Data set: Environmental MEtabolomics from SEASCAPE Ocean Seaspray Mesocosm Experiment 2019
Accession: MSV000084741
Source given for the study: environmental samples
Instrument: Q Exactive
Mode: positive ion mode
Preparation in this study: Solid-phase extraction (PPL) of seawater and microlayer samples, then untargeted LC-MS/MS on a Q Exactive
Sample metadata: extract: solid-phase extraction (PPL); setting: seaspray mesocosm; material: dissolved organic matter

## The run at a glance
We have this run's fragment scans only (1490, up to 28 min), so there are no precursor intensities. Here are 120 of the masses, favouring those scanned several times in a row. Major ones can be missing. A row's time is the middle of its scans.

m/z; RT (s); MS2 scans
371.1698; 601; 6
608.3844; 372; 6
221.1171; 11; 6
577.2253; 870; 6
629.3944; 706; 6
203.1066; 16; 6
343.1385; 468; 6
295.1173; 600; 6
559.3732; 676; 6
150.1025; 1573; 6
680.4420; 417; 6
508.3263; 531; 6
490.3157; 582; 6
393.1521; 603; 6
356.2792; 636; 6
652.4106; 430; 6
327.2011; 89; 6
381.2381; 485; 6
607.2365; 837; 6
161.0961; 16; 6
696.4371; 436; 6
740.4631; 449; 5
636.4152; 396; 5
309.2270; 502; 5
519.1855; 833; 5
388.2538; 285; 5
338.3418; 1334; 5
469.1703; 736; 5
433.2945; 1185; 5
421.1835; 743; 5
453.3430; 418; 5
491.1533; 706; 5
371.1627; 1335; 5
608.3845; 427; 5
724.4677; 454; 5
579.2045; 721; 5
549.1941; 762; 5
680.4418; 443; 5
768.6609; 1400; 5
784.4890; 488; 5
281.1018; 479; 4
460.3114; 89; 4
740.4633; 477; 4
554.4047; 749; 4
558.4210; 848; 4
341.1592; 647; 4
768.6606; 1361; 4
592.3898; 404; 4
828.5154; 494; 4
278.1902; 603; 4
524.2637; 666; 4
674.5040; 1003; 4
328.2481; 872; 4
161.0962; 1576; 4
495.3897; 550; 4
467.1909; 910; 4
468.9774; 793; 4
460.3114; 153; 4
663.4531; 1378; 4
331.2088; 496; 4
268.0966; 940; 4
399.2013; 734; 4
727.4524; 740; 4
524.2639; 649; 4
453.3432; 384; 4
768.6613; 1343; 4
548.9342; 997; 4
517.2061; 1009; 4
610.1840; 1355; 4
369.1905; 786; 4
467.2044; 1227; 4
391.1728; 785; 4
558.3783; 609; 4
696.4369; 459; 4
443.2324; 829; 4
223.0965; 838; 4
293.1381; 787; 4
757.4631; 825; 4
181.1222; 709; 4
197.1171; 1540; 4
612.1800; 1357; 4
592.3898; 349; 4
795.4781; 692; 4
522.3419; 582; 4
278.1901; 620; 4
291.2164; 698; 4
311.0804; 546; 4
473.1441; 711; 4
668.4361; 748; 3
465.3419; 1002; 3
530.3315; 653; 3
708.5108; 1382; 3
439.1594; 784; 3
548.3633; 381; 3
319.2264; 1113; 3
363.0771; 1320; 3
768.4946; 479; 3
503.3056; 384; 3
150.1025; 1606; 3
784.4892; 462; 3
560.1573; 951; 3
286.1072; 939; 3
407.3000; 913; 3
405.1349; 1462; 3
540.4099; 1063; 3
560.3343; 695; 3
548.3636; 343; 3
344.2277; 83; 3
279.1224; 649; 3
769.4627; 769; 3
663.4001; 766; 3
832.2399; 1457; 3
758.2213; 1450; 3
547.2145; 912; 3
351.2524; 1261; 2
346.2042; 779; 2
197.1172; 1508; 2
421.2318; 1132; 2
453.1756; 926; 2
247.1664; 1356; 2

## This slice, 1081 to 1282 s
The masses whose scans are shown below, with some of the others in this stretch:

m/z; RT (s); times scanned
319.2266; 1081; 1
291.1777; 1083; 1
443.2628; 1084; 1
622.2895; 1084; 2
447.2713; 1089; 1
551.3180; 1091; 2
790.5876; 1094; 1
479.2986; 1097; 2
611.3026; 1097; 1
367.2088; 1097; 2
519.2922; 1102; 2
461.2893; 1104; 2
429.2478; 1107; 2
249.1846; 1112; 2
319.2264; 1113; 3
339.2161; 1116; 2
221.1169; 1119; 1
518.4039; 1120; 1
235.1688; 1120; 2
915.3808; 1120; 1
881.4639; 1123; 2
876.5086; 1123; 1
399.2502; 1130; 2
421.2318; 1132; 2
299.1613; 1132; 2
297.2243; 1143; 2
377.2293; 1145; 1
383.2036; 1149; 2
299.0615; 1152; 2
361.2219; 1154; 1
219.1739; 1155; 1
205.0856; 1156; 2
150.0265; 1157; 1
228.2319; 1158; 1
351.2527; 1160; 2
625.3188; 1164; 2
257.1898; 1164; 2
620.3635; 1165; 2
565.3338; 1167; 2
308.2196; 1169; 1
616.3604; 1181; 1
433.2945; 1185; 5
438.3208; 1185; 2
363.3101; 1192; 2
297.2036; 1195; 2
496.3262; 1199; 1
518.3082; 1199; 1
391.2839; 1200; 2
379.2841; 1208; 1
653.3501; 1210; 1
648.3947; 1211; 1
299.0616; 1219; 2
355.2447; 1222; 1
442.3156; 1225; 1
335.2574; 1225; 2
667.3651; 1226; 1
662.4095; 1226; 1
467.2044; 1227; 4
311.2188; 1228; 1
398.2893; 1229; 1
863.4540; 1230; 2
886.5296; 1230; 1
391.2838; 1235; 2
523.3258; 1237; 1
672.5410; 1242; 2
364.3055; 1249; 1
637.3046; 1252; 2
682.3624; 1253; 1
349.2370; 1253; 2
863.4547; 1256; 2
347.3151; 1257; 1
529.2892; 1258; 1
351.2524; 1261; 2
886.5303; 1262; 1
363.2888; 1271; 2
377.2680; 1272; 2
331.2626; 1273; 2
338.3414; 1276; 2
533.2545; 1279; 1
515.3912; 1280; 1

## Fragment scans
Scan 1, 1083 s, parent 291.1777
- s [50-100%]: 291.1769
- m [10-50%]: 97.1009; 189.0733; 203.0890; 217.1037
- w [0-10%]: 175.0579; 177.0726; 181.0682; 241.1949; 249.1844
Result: Best ion formula, uncertain: C18H27OS+. A better scan would help confirm this.
Peak formulas, by exact mass:
- 97.1009 C7H13+
- 175.0579 C11H11S+
- 177.0726 C11H13S+
- 181.0682 C10H13OS+
- 189.0733 C12H13S+
- 203.0890 C13H15S+ (loss of C5H12O)
- 217.1037 C14H17S+ (loss of C4H10O)
- 241.1949 C18H25+ (loss of H2OS)
- 291.1769 C18H27OS+ precursor

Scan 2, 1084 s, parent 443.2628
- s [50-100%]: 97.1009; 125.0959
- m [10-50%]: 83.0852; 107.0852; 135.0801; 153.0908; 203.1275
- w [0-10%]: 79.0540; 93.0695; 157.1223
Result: Ion C23H39O8+, likely [M+H]+ of C23H38O8; structure open.
Peak formulas, by exact mass:
- 79.0540 C6H7+
- 83.0852 C6H11+
- 93.0695 C7H9+
- 97.1009 C7H13+
- 107.0852 C8H11+
- 125.0959 C8H13O+
- 135.0801 C9H11O+
- 153.0908 C9H13O2+
- 157.1223 C9H17O2+
- 203.1275 C10H19O4+

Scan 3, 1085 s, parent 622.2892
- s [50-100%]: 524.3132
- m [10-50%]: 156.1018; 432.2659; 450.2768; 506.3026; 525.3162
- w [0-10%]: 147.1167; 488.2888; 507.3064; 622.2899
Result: Precursor loses H3PO4 to 524.3132. Small ions: 156.1018 C8H14NO2+. No formula scored well. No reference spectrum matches.

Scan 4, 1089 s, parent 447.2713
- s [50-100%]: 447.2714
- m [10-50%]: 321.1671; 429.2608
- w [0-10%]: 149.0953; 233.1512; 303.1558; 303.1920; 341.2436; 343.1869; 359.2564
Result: Ion C24H40NaO6+, likely [M+Na]+ of C24H40O6; structure open.
Peak formulas, by exact mass:
- 149.0953 C10H13O+
- 233.1512 C13H22NaO2+
- 303.1558 C16H24NaO4+
- 303.1920 C17H28NaO3+
- 321.1671 C16H26NaO5+
- 343.1869 C19H28NaO4+
- 359.2564 C21H36NaO3+ (loss of C3H4O3)
- 429.2608 C24H38NaO5+ (loss of H2O)
- 447.2714 C24H40NaO6+ precursor

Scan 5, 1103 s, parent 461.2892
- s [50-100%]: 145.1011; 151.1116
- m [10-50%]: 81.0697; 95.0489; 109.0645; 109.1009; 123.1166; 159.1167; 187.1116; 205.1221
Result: Ion formula C27H41O6+; adduct and structure open.
Peak formulas, by exact mass:
- 81.0697 C6H9+
- 95.0489 C6H7O+
- 109.0645 C7H9O+
- 109.1009 C8H13+
- 123.1166 C9H15+
- 145.1011 C11H13+
- 151.1116 C10H15O+
- 159.1167 C12H15+
- 187.1116 C13H15O+
- 205.1221 C13H17O2+

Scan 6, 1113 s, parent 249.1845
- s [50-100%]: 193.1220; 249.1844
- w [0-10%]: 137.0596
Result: Ion formula C16H25O2+; adduct and structure open.
Peak formulas, by exact mass:
- 137.0596 C8H9O2+
- 193.1220 C12H17O2+ (loss of C4H8)
- 249.1844 C16H25O2+ precursor

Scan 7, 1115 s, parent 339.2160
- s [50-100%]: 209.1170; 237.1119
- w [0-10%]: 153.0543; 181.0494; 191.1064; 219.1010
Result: Ion C19H31O5+, likely [M+H]+ of C19H30O5; structure open. Likely class: Carboxylic acids and derivatives.
Peak formulas, by exact mass:
- 153.0543 C8H9O3+
- 181.0494 C9H9O4+
- 209.1170 C12H17O3+
- 237.1119 C13H17O4+

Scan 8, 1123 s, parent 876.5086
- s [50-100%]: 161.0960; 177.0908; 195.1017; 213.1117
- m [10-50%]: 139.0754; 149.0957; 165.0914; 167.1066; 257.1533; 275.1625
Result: Formula C47H70O14, ion [M+NH4]+. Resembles pectenotoxin 2 (CC1=CC(C)CC2(C)CCC(O2)C23CCC(C)(CC(O2)C2OC(C)(CC2=O)C(O)C2CCC4(CCCC(O4)C(C)C(=O)OC4CC(C5(O)OCCC(C)C5O)OC4C=C1)O2)O3) but not peak for peak; possibly an isomer.
Peak formulas, by exact mass:
- 139.0754 C8H11O2+
- 149.0957 C10H13O+
- 161.0960 C11H13O+
- 165.0914 C10H13O2+
- 167.1066 C10H15O2+
- 177.0908 C11H13O2+
- 195.1017 C11H15O3+
- 213.1117 C11H17O4+
- 257.1533 C17H21O2+

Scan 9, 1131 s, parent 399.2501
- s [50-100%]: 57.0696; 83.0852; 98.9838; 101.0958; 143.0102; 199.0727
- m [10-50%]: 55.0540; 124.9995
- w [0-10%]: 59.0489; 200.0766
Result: Tri(butoxyethyl)phosphate, C18H39O7P, [M+H]+, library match (level 2). SMILES CCCCOCCOP(=O)(OCCOCCCC)OCCOCCCC.
Peak formulas, by exact mass:
- 55.0540 C4H7+
- 57.0696 C4H9+
- 59.0489 C3H7O+
- 83.0852 C6H11+
- 98.9838 H4O4P+
- 101.0958 C6H13O+
- 124.9995 C2H6O4P+
- 143.0102 C2H8O5P+
- 199.0727 C6H16O5P+

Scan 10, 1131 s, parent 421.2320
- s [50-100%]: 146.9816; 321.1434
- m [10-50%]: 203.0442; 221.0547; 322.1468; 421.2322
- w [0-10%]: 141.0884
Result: Comes out with scan 9, and the two masses fit one molecule, C18H39O7P, as [M+H]+ there and [M+Na]+ here. That would make the ion C18H39NaO7P+.
Chance of each structure for C18H39O7P [M+Na]+:
- Tri(butoxyethyl)phosphate, CCCCOCCOP(=O)(OCCOCCCC)OCCOCCCC, p=0.17
- not listed, p=0.83
Peak formulas, by exact mass:
- 141.0884 C6H14NaO2+
- 146.9816 C2H5NaO4P+
- 203.0442 C6H13NaO4P+
- 221.0547 C6H15NaO5P+
- 321.1434 C12H27NaO6P+
- 421.2322 C18H39NaO7P+ precursor

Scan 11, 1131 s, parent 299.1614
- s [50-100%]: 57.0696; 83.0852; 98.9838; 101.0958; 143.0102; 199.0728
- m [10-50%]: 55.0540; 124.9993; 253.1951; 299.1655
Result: Formula C12H27O6P, ion [M+H]+. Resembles Bis(2-butoxyethyl) hydrogen phosphate (CCCCOCCOP(=O)(O)OCCOCCCC) but not peak for peak; possibly an isomer.
Peak formulas, by exact mass:
- 55.0540 C4H7+
- 57.0696 C4H9+
- 83.0852 C6H11+
- 98.9838 H4O4P+
- 101.0958 C6H13O+
- 143.0102 C2H8O5P+
- 199.0728 C6H16O5P+

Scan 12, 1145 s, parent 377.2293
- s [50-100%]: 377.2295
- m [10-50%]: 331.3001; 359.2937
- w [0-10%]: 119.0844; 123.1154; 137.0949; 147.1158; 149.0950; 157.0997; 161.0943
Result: Best ion formula, uncertain: C20H34NaO5+.

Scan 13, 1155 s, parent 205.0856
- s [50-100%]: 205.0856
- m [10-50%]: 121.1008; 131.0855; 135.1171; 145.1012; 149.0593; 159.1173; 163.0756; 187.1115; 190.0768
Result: Ion formula C12H13O3+; adduct and structure open.
Peak formulas, by exact mass:
- 121.1008 C9H13+ (loss of C3O3)
- 131.0855 C10H11+ (loss of C2H2O3)
- 149.0593 C9H9O2+ (loss of C3H4O)
- 163.0756 C10H11O2+ (loss of C2H2O)
- 205.0856 C12H13O3+ precursor

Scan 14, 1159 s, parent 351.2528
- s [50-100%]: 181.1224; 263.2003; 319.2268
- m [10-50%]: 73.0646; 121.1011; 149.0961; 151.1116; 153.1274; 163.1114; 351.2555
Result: Ion formula C21H35O4+; adduct and structure open.
Peak formulas, by exact mass:
- 73.0646 C4H9O+
- 121.1011 C9H13+
- 149.0961 C10H13O+
- 151.1116 C10H15O+
- 153.1274 C10H17O+
- 163.1114 C11H15O+
- 181.1224 C11H17O2+
- 263.2003 C17H27O2+ (loss of C4H8O2)
- 319.2268 C20H31O3+ (loss of CH4O)
- 351.2555 C21H35O4+ precursor

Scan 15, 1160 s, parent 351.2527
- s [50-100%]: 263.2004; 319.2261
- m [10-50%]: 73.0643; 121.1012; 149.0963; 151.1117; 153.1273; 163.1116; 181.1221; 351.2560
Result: Ion formula C21H35O4+; adduct and structure open.
Peak formulas, by exact mass:
- 73.0643 C4H9O+
- 121.1012 C9H13+
- 149.0963 C10H13O+
- 151.1117 C10H15O+
- 153.1273 C10H17O+
- 163.1116 C11H15O+
- 181.1221 C11H17O2+
- 263.2004 C17H27O2+ (loss of C4H8O2)
- 319.2261 C20H31O3+ (loss of CH4O)
- 351.2560 C21H35O4+ precursor

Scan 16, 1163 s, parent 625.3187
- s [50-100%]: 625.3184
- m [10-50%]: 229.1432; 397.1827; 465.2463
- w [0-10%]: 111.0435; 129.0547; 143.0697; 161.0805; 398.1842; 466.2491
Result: Ion C30H50NaO12+, likely [M+Na]+ of C30H50O12; structure open.
Peak formulas, by exact mass:
- 111.0435 C6H7O2+
- 129.0547 C6H9O3+
- 143.0697 C7H11O3+
- 161.0805 C7H13O4+
- 229.1432 C12H21O4+
- 397.1827 C18H30NaO8+
- 465.2463 C23H38NaO8+
- 625.3184 C30H50NaO12+ precursor

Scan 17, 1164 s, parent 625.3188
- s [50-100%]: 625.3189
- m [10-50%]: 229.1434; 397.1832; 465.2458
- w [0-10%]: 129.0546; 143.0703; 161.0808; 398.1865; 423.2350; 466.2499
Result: Ion C30H50NaO12+, likely [M+Na]+ of C30H50O12; structure open.
Peak formulas, by exact mass:
- 129.0546 C6H9O3+
- 143.0703 C7H11O3+
- 161.0808 C7H13O4+
- 229.1434 C12H21O4+
- 397.1832 C18H30NaO8+
- 423.2350 C21H36NaO7+
- 465.2458 C23H38NaO8+
- 625.3189 C30H50NaO12+ precursor

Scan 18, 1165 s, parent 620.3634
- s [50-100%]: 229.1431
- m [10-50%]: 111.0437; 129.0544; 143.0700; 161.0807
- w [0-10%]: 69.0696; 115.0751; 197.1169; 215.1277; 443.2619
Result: Elutes with scan 16, and together they fit one molecule, C30H50O12, as [M+Na]+ there and [M+NH4]+ here. The ion is then C30H54NO12+.
Peak formulas, by exact mass:
- 111.0437 C6H7O2+
- 115.0751 C6H11O2+
- 129.0544 C6H9O3+
- 143.0700 C7H11O3+
- 161.0807 C7H13O4+
- 197.1169 C11H17O3+
- 215.1277 C11H19O4+
- 229.1431 C12H21O4+

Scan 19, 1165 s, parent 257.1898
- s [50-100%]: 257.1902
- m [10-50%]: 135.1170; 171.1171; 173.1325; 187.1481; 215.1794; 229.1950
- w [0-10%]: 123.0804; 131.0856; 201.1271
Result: Ion formula C18H25O+; adduct and structure open.
Peak formulas, by exact mass:
- 123.0804 C8H11O+
- 131.0856 C10H11+
- 135.1170 C10H15+
- 171.1171 C13H15+ (loss of C5H10O)
- 173.1325 C13H17+ (loss of C5H8O)
- 187.1481 C14H19+ (loss of C4H6O)
- 201.1271 C14H17O+ (loss of C4H8)
- 215.1794 C16H23+ (loss of C2H2O)
- 229.1950 C17H25+ (loss of CO)
- 257.1902 C18H25O+ precursor

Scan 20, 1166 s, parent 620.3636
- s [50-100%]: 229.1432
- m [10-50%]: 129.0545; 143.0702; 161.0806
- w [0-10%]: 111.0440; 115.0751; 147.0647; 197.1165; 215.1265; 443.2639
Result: Elutes with scan 16, and together they fit one molecule, C30H50O12, as [M+Na]+ there and [M+NH4]+ here. The ion is then C30H54NO12+.
Peak formulas, by exact mass:
- 111.0440 C6H7O2+
- 115.0751 C6H11O2+
- 129.0545 C6H9O3+
- 143.0702 C7H11O3+
- 147.0647 C6H11O4+
- 161.0806 C7H13O4+
- 197.1165 C11H17O3+
- 229.1432 C12H21O4+
- 443.2639 C23H39O8+

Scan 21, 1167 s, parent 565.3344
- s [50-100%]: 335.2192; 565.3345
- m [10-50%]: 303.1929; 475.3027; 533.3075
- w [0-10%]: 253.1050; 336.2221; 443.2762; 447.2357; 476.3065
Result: Ion C29H50NaO9+, likely [M+Na]+ of C29H50O9; structure open.
Peak formulas, by exact mass:
- 253.1050 C11H18NaO5+
- 303.1929 C17H28NaO3+
- 335.2192 C18H32NaO4+
- 443.2762 C25H40NaO5+
- 447.2357 C23H36NaO7+
- 475.3027 C26H44NaO6+ (loss of C3H6O3)
- 533.3075 C28H46NaO8+ (loss of CH4O)
- 565.3345 C29H50NaO9+ precursor

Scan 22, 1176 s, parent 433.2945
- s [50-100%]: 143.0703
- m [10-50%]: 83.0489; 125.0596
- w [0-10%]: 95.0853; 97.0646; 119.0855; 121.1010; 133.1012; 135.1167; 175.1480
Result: Ion formula C26H41O5+; adduct and structure open.
Peak formulas, by exact mass:
- 83.0489 C5H7O+
- 95.0853 C7H11+
- 97.0646 C6H9O+
- 119.0855 C9H11+
- 121.1010 C9H13+
- 125.0596 C7H9O2+
- 133.1012 C10H13+
- 135.1167 C10H15+
- 143.0703 C7H11O3+
- 175.1480 C13H19+

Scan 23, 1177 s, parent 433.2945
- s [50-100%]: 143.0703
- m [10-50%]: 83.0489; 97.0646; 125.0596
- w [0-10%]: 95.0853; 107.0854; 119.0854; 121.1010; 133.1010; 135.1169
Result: Ion formula C26H41O5+; adduct and structure open.
Peak formulas, by exact mass:
- 83.0489 C5H7O+
- 95.0853 C7H11+
- 97.0646 C6H9O+
- 107.0854 C8H11+
- 119.0854 C9H11+
- 121.1010 C9H13+
- 125.0596 C7H9O2+
- 133.1010 C10H13+
- 135.1169 C10H15+
- 143.0703 C7H11O3+

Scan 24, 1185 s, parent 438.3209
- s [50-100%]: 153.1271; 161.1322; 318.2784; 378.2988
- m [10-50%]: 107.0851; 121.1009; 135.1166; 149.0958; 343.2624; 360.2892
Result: Ion formula C25H44NO5+; adduct and structure open.
Peak formulas, by exact mass:
- 107.0851 C8H11+
- 121.1009 C9H13+
- 135.1166 C10H15+
- 149.0958 C10H13O+
- 153.1271 C10H17O+
- 161.1322 C12H17+
- 318.2784 C21H36NO+
- 343.2624 C23H35O2+
- 360.2892 C23H38NO2+ (loss of C2H6O3)
- 378.2988 C23H40NO3+ (loss of C2H4O2)

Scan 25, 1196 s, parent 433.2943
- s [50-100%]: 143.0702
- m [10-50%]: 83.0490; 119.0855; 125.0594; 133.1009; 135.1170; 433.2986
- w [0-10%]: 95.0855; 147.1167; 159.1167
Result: Ion formula C26H41O5+; adduct and structure open.
Peak formulas, by exact mass:
- 83.0490 C5H7O+
- 95.0855 C7H11+
- 119.0855 C9H11+
- 125.0594 C7H9O2+
- 133.1009 C10H13+
- 135.1170 C10H15+
- 143.0702 C7H11O3+
- 147.1167 C11H15+
- 159.1167 C12H15+
- 433.2986 C26H41O5+ precursor

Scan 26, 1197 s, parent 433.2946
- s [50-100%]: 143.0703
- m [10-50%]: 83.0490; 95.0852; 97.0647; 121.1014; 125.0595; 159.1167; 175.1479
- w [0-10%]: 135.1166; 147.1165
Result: Ion formula C26H41O5+; adduct and structure open.
Peak formulas, by exact mass:
- 83.0490 C5H7O+
- 95.0852 C7H11+
- 97.0647 C6H9O+
- 121.1014 C9H13+
- 125.0595 C7H9O2+
- 135.1166 C10H15+
- 143.0703 C7H11O3+
- 147.1165 C11H15+
- 159.1167 C12H15+
- 175.1479 C13H19+

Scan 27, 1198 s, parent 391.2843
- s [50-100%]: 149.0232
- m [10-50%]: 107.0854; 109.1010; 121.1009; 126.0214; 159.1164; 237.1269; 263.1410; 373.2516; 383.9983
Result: Ion formula C24H39O4+; adduct and structure open.
Peak formulas, by exact mass:
- 107.0854 C8H11+
- 109.1010 C8H13+
- 121.1009 C9H13+
- 149.0232 C8H5O3+
- 159.1164 C12H15+

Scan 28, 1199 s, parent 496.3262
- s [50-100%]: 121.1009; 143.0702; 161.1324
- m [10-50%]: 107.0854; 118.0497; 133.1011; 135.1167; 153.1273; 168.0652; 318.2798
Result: Ion formula C27H46NO7+; adduct and structure open.
Peak formulas, by exact mass:
- 107.0854 C8H11+
- 118.0497 C4H8NO3+
- 121.1009 C9H13+
- 133.1011 C10H13+
- 135.1167 C10H15+
- 143.0702 C7H11O3+
- 153.1273 C10H17O+
- 161.1324 C12H17+
- 168.0652 C8H10NO3+
- 318.2798 C21H36NO+

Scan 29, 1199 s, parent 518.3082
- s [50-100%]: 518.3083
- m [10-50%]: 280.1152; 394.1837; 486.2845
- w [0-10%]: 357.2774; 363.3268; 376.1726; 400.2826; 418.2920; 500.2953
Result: Ion C27H45NNaO7+, likely [M+Na]+ of C27H45NO7; structure open.
Peak formulas, by exact mass:
- 280.1152 C12H19NNaO5+
- 357.2774 C24H37O2+
- 376.1726 C18H27NNaO6+
- 394.1837 C18H29NNaO7+
- 400.2826 C23H39NNaO3+
- 418.2920 C23H41NNaO4+
- 518.3083 C27H45NNaO7+ precursor

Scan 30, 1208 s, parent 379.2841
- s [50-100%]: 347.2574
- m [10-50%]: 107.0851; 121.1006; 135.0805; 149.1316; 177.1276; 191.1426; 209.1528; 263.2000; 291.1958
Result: Ion formula C23H39O4+; adduct and structure open.
Peak formulas, by exact mass:
- 107.0851 C8H11+
- 121.1006 C9H13+
- 135.0805 C9H11O+
- 149.1316 C11H17+
- 177.1276 C12H17O+
- 191.1426 C13H19O+
- 209.1528 C13H21O2+
- 263.2000 C17H27O2+
- 291.1958 C18H27O3+ (loss of C5H12O)
- 347.2574 C22H35O3+ (loss of CH4O)

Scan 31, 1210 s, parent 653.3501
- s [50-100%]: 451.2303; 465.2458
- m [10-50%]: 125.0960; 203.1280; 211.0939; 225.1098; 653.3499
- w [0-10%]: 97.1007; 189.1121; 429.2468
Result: Ion C32H54NaO12+, likely [M+Na]+ of C32H54O12; structure open.
Peak formulas, by exact mass:
- 97.1007 C7H13+
- 125.0960 C8H13O+
- 189.1121 C9H17O4+
- 203.1280 C10H19O4+
- 211.0939 C9H16NaO4+
- 225.1098 C10H18NaO4+
- 451.2303 C22H36NaO8+
- 465.2458 C23H38NaO8+
- 653.3499 C32H54NaO12+ precursor

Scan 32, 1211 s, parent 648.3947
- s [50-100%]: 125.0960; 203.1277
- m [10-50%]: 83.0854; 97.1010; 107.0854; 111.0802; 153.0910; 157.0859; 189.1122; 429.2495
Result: Comes out with scan 31, and together they fit one molecule, C32H54O12, as [M+Na]+ there and [M+NH4]+ here. So this ion is probably C32H58NO12+.
Peak formulas, by exact mass:
- 83.0854 C6H11+
- 97.1010 C7H13+
- 107.0854 C8H11+
- 111.0802 C7H11O+
- 125.0960 C8H13O+
- 153.0910 C9H13O2+
- 157.0859 C8H13O3+
- 189.1122 C9H17O4+
- 203.1277 C10H19O4+

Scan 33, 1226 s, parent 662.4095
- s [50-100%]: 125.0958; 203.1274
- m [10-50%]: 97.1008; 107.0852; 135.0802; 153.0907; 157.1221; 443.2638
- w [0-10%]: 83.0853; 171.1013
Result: Ion C33H60NO12+, likely [M+NH4]+ of C33H56O12; structure open.
Chance of each structure for C33H56O12 [M+NH4]+:
- COC(=O)CCCCCCCC(=O)OCC(COC(=O)CCCCCCCC(=O)OC)OC(=O)CCCCCCCC(=O)OC (in silico), p=0.17
- not listed, p=0.83
Peak formulas, by exact mass:
- 83.0853 C6H11+
- 97.1008 C7H13+
- 107.0852 C8H11+
- 125.0958 C8H13O+
- 135.0802 C9H11O+
- 153.0907 C9H13O2+
- 157.1221 C9H17O2+
- 171.1013 C9H15O3+
- 203.1274 C10H19O4+
- 443.2638 C23H39O8+

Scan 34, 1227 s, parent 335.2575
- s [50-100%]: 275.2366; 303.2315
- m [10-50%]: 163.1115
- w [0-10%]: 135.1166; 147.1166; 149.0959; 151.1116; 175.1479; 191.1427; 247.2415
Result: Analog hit: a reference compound | C=C1CCC2C(C)(C)CCCC2(C)C1CCC(=CC(=O)OC)COC(C)=O | [M+H]+ | delta -42.0106 | -C2H2O. (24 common, 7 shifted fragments) That gives C21H34O3 ([M+H]+). The formula is firmer than the structure.
Peak formulas, by exact mass:
- 135.1166 C10H15+
- 147.1166 C11H15+
- 151.1116 C10H15O+
- 175.1479 C13H19+
- 275.2366 C19H31O+ (loss of C2H4O2)
- 303.2315 C20H31O2+ (loss of CH4O)

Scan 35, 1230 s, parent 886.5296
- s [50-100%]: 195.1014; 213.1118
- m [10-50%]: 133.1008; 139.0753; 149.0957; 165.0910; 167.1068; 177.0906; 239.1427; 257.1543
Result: Ion C49H76NO13+, likely [M+NH4]+ of C49H72O13; structure open.
Peak formulas, by exact mass:
- 133.1008 C10H13+
- 139.0753 C8H11O2+
- 149.0957 C10H13O+
- 165.0910 C10H13O2+
- 167.1068 C10H15O2+
- 177.0906 C11H13O2+
- 195.1014 C11H15O3+
- 213.1118 C11H17O4+
- 239.1427 C17H19O+
- 257.1543 C17H21O2+

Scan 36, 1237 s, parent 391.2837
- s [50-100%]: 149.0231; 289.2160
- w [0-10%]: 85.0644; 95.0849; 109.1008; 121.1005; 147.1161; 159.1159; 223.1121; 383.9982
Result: Ion C24H39O4+, likely [M+H]+ of C24H38O4; structure open.
Chance of each structure for C24H38O4 [M+H]+:
- CC12CCC3C(CCC4=CC(OC5CCCCO5)CCC43CO)C1CCC2O, p=0.07
- CCC(C)C(=O)OC1CCC2(C)C(CCC3C4CCC(=O)OC4(C)CCC32)C1, p=0.05
- not listed, p=0.88
Peak formulas, by exact mass:
- 85.0644 C5H9O+
- 95.0849 C7H11+
- 109.1008 C8H13+
- 149.0231 C8H5O3+
- 159.1159 C12H15+
- 289.2160 C19H29O2+

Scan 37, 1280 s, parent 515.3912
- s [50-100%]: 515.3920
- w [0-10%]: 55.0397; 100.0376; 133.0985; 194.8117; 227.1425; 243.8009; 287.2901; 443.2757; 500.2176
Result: Ion formula C27H56NaO7+; adduct and structure open. This ion alone may not settle the call.

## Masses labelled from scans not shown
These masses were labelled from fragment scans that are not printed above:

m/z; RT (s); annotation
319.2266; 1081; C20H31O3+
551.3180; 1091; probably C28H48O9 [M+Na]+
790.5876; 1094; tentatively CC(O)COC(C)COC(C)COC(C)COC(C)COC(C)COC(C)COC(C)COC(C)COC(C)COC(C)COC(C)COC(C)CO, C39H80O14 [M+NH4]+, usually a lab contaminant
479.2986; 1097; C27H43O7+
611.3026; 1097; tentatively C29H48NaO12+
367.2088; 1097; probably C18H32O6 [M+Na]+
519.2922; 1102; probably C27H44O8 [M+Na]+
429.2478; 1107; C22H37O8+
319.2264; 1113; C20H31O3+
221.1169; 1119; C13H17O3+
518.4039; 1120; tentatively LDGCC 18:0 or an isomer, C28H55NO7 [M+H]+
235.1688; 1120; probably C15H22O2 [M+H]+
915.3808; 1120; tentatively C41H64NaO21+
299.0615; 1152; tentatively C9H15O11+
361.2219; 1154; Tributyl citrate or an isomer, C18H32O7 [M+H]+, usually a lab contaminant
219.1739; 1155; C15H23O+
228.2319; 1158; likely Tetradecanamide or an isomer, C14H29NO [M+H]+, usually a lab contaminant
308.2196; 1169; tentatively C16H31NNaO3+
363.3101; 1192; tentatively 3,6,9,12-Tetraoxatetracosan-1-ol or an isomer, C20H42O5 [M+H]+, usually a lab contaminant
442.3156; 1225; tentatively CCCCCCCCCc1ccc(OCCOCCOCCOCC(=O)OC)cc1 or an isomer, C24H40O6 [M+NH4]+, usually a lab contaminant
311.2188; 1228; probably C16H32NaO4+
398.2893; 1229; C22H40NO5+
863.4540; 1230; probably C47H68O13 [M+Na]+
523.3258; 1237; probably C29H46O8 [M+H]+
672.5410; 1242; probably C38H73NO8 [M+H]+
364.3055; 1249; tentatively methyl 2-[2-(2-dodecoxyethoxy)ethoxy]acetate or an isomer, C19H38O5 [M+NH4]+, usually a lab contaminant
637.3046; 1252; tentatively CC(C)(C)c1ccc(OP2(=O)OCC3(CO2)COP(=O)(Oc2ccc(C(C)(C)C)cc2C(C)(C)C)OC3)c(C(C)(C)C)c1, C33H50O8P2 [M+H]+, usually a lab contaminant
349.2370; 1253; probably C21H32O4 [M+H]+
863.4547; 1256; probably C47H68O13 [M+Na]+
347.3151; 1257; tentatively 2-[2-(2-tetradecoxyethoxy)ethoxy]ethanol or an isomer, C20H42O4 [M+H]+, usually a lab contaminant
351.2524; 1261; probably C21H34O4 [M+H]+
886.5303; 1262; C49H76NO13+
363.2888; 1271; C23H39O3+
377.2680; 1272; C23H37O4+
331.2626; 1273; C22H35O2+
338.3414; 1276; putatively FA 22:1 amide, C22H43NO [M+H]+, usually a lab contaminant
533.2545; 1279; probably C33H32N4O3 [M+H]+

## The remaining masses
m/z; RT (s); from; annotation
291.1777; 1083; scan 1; tentatively C18H27OS+
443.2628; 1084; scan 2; probably C23H38O8 [M+H]+
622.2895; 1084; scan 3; unknown
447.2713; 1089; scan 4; probably C24H40O6 [M+Na]+
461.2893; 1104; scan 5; C27H41O6+
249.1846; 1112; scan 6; C16H25O2+
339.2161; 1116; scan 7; probably C19H30O5 [M+H]+
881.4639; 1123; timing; probably [M+Na]+ of the molecule that gives 876.5086 (tentatively pectenotoxin 2 or an isomer)
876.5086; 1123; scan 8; tentatively pectenotoxin 2 or an isomer, C47H70O14 [M+NH4]+
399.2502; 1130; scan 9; putatively Tri(butoxyethyl)phosphate, C18H39O7P [M+H]+, usually a lab contaminant
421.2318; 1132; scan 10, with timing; probably [M+Na]+ of the molecule that gives 399.2502 (putatively Tri(butoxyethyl)phosphate), usually a lab contaminant
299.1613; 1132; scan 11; tentatively Bis(2-butoxyethyl) hydrogen phosphate or an isomer, C12H27O6P [M+H]+, usually a lab contaminant
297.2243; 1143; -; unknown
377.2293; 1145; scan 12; tentatively C20H34NaO5+
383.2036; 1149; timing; probably [M+Na]+ of the molecule that gives 361.2219 (Tributyl citrate or an isomer), usually a lab contaminant
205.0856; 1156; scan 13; C12H13O3+
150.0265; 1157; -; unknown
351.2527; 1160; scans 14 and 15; C21H35O4+
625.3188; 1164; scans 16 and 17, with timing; probably [M+Na]+ of the molecule that gives 620.3635 (C30H50O12)
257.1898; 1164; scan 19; C18H25O+
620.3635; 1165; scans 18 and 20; probably C30H50O12 [M+NH4]+
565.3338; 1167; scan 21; probably C29H50O9 [M+Na]+
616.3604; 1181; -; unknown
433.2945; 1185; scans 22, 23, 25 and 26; C26H41O5+
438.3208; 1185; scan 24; C25H44NO5+
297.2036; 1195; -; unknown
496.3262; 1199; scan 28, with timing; probably [M+H]+ of the molecule that gives 518.3082 (C27H45NO7)
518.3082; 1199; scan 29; probably C27H45NO7 [M+Na]+
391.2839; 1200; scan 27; C24H39O4+
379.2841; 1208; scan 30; C23H39O4+
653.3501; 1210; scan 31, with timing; probably [M+Na]+ of the molecule that gives 648.3947 (C32H54O12)
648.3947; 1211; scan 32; probably C32H54O12 [M+NH4]+
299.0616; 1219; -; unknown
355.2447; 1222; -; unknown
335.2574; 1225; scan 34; probably C21H34O3 [M+H]+
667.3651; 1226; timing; probably [M+Na]+ of the molecule that gives 662.4095 (C33H56O12)
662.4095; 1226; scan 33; probably C33H56O12 [M+NH4]+
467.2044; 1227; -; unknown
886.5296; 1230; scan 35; probably C49H72O13 [M+NH4]+
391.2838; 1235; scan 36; probably C24H38O4 [M+H]+
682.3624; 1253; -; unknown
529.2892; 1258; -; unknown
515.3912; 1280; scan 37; probably C27H56NaO7+

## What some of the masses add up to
- At 1123 s, 2 masses probably come from one molecule, tentatively pectenotoxin 2 or an isomer (C47H70O14): 876.5086 [M+NH4]+ and 881.4639 [M+Na]+.
- At 1130 s, 2 masses probably come from one molecule, putatively Tri(butoxyethyl)phosphate (C18H39O7P), usually a lab contaminant: 399.2502 [M+H]+ and 421.2318 [M+Na]+.
- At 1154 s, 2 masses probably come from one molecule, Tributyl citrate or an isomer (C18H32O7), usually a lab contaminant: 361.2219 [M+H]+ and 383.2036 [M+Na]+.
- At 1165 s, 2 masses probably come from one molecule, C30H50O12: 620.3635 [M+NH4]+ and 625.3188 [M+Na]+.
- At 1199 s, 2 masses probably come from one molecule, C27H45NO7: 518.3082 [M+Na]+ and 496.3262 [M+H]+.
- At 1211 s, 2 masses probably come from one molecule, C32H54O12: 648.3947 [M+NH4]+ and 653.3501 [M+Na]+.
- At 1226 s, 2 masses probably come from one molecule, C33H56O12: 662.4095 [M+NH4]+ and 667.3651 [M+Na]+.